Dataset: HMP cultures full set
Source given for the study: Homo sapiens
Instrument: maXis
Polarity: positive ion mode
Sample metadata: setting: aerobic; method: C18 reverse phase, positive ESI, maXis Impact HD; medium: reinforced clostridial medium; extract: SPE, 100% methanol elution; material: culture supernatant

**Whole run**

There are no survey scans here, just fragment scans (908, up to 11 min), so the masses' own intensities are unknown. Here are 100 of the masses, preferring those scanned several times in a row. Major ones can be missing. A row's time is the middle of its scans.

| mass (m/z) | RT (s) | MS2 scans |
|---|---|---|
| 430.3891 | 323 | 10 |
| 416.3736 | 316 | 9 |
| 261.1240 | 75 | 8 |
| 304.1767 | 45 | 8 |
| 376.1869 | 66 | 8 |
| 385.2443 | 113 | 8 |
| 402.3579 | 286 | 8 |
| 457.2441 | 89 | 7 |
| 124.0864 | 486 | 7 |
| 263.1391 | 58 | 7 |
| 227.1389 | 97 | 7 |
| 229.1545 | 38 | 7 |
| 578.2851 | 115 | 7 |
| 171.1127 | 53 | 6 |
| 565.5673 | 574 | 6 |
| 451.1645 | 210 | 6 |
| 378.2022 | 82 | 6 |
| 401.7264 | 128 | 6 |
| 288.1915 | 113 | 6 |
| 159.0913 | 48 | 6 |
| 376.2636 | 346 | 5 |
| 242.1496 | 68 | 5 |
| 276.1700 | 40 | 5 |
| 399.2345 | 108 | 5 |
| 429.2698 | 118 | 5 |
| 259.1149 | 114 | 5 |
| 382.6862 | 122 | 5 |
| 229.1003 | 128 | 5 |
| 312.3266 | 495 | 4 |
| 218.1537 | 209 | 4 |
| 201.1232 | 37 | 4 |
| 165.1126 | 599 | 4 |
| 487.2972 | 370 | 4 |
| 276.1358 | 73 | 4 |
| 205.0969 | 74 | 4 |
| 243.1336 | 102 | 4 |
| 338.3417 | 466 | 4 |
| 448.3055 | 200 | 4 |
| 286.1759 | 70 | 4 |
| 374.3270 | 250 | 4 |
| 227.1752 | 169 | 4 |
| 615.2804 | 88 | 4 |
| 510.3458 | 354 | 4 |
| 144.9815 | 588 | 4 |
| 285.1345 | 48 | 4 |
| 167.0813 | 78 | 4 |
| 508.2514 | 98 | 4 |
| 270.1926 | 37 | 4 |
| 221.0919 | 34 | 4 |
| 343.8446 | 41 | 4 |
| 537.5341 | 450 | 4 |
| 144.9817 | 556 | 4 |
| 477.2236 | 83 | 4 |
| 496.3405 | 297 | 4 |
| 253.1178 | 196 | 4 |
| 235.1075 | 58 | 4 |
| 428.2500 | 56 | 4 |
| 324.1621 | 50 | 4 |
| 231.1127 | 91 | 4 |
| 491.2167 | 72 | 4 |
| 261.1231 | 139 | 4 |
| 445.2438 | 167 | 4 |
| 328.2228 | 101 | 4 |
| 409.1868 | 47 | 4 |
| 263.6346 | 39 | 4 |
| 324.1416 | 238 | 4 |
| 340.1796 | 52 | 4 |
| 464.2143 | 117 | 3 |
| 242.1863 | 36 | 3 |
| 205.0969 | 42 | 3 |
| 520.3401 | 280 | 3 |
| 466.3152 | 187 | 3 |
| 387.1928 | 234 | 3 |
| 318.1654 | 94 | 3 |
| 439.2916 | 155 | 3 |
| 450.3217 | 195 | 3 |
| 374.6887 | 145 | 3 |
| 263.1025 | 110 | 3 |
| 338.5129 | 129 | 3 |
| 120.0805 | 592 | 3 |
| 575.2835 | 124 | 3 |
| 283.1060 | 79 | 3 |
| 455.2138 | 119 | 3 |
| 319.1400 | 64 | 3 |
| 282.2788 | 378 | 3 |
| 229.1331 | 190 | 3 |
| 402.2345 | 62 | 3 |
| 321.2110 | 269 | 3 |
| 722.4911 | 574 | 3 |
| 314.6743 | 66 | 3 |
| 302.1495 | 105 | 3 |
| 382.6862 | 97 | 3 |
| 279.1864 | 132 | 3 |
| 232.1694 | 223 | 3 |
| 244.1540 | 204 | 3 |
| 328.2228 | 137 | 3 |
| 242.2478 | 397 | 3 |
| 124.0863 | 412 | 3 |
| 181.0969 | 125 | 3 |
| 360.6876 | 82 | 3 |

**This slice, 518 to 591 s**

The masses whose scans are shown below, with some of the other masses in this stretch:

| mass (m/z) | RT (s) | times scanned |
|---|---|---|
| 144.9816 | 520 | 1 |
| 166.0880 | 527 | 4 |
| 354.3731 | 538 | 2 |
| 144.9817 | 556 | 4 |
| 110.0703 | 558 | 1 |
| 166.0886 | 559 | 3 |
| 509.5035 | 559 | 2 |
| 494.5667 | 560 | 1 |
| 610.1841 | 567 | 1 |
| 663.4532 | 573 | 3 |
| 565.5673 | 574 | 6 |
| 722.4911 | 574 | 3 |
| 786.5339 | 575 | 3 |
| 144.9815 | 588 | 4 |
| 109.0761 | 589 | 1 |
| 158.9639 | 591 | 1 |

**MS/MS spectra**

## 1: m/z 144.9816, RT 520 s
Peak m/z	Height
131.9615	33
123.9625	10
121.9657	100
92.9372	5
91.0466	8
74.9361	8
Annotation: Likely inorganic or metal-containing ion. Estimated probability 0.80.

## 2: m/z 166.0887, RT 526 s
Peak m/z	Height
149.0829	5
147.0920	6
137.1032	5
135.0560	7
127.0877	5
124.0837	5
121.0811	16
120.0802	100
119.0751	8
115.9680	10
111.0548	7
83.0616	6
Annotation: No confident formula. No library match.

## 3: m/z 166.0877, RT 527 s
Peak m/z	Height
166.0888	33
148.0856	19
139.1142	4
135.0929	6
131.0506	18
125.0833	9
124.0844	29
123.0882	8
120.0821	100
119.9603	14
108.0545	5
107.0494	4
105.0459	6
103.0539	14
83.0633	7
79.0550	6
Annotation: Losses from the precursor: H2O + NH3 to 131.0506, CH2O2 to 120.0821. Fragments: 103.0539 C8H7+, 79.0550 C6H7+. Ion formula C9H12NO2+; adduct and structure open.

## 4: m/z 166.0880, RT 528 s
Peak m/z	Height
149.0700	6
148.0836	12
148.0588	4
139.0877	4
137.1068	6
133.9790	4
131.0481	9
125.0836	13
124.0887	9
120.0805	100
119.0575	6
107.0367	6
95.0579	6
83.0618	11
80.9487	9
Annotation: No confident formula. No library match.

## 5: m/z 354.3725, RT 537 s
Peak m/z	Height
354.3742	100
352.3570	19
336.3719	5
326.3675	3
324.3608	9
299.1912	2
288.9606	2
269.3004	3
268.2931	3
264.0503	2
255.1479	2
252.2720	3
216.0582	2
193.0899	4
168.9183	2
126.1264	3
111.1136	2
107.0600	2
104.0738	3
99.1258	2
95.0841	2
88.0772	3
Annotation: Losses from the precursor: CH2O to 324.3608. Best ion formula, uncertain: C23H48NO+.

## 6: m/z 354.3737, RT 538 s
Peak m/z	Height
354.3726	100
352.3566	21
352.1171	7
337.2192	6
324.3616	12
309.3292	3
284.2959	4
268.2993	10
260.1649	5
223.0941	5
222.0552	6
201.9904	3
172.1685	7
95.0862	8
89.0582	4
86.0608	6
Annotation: Losses from the precursor: CH2O to 324.3616. Best ion formula, uncertain: C23H48NO+.

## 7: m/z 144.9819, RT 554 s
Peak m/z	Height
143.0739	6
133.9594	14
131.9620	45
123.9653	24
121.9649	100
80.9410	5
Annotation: Likely inorganic or metal-containing ion. Estimated probability 0.80.

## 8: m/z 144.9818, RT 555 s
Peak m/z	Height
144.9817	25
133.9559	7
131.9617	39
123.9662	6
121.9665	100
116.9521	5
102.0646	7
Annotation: Likely inorganic or metal-containing ion. Estimated probability 0.80.

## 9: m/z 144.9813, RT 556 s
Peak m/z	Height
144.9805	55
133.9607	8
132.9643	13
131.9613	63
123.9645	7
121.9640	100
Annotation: Likely inorganic or metal-containing ion. Estimated probability 0.80.

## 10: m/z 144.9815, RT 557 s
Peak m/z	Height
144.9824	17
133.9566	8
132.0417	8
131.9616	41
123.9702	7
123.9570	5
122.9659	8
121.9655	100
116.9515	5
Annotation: Likely inorganic or metal-containing ion. Estimated probability 0.80.

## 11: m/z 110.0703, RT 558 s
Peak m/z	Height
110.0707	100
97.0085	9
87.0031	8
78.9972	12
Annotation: Ion formula C5H8N3+; adduct and structure open. A better scan would help confirm this.

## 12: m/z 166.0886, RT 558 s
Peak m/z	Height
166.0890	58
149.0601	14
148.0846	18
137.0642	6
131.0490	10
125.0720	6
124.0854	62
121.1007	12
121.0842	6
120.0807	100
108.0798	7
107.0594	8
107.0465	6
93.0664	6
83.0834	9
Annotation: No confident formula. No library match.

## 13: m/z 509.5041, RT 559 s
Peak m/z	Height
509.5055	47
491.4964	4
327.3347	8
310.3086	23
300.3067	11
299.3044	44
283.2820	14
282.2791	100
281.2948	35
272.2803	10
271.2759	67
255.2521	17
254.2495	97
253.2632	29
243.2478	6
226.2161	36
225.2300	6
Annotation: Likely formula C32H64N2O2 ([M+H]+, ion C32H65N2O2+). Estimated probability 0.94. Likely class: Fatty Acyls.
Possible structures for C32H64N2O2 [M+H]+ (probability):
  N-[2-(tetradecanoylamino)ethyl]hexadecanamide, CCCCCCCCCCCCCCCC(=O)NCCNC(=O)CCCCCCCCCCCCC 0.50
  not listed 0.50

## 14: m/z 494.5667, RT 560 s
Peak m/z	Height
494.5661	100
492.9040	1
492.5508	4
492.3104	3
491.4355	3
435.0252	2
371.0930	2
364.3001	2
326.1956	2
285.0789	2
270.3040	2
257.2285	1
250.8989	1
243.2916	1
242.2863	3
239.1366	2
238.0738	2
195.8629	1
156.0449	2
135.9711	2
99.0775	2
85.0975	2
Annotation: Best ion formula, uncertain: C34H72N+.

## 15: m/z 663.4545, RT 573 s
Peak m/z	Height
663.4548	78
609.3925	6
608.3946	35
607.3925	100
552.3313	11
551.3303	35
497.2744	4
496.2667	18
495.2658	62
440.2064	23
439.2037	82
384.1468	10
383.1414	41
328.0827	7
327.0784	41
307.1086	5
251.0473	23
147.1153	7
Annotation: Level 2: Tris(2,4-di-tert-butylphenyl)phosphate | C42H63O4P | [M+H]+ | CC(C)(C)c1ccc(OP(=O)(Oc2ccc(C(C)(C)C)cc2C(C)(C)C)Oc2ccc(C(C)(C)C)cc2C(C)(C)C)c(C(C)(C)C)c1. Belongs to Organic phosphoric acids and derivatives.

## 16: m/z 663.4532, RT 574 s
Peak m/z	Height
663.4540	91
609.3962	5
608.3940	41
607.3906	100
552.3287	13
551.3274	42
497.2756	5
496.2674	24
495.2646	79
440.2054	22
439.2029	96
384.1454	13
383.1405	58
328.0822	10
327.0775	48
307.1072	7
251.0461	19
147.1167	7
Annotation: [M+H]+, C42H63O4P, CC(C)(C)c1ccc(OP(=O)(Oc2ccc(C(C)(C)C)cc2C(C)(C)C)Oc2ccc(C(C)(C)C)cc2C(C)(C)C)c(C(C)(C)C)c1, Tris(2,4-di-tert-butylphenyl)phosphate [level 2]. Class: Organic acids and derivatives > Organic phosphoric acids and derivatives.

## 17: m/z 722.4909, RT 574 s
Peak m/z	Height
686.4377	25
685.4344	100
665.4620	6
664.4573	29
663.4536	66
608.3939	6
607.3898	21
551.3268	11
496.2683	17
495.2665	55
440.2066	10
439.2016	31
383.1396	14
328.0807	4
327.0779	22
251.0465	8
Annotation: Best ion formula, uncertain: C44H69NO5P+. Estimated probability 0.58.

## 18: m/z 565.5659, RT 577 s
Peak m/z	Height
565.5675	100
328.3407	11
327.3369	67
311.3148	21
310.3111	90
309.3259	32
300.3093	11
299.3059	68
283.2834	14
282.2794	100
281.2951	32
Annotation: Likely N-[2-(hexadecanoylamino)ethyl]octadecanamide, CCCCCCCCCCCCCCCCCC(=O)NCCNC(=O)CCCCCCCCCCCCCCC or a close isomer (C36H72N2O2, [M+H]+). Estimated probability 0.73. Likely class: Fatty Acyls.

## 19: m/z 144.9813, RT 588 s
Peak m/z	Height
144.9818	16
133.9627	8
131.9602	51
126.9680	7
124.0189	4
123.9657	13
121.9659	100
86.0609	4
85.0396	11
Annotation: Likely inorganic or metal-containing ion. Estimated probability 0.80.

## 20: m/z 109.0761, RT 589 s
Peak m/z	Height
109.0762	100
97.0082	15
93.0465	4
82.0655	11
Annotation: Losses from the precursor: HCN to 82.0655. Best ion formula, uncertain: C6H9N2+.

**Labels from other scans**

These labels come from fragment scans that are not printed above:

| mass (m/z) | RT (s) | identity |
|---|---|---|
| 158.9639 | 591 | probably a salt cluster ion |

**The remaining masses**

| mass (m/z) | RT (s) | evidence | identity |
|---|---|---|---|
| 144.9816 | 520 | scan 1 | probably an inorganic or metal-containing ion |
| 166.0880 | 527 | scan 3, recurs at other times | probably C9H12NO2+ (perhaps background, or a peak's tail) |
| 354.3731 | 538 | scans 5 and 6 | tentatively C23H48NO+ |
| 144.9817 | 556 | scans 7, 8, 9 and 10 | probably an inorganic or metal-containing ion |
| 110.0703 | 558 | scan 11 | probably C5H8N3+ |
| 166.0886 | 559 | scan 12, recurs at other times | unlabelled (perhaps background, or a peak's tail) |
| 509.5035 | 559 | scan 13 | probably C32H64N2O2 [M+H]+ |
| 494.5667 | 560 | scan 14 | tentatively C34H72N+ |
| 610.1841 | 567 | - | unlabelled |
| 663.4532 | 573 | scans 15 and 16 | putatively Tris(2,4-di-tert-butylphenyl)phosphate, C42H63O4P [M+H]+, usually a lab contaminant |
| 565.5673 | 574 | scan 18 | likely N-[2-(hexadecanoylamino)ethyl]octadecanamide or an isomer, C36H72N2O2 [M+H]+, usually a lab contaminant |
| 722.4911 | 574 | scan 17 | tentatively C44H69NO5P+ |
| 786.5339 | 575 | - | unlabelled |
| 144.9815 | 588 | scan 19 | probably an inorganic or metal-containing ion |
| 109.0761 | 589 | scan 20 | tentatively C6H9N2+ |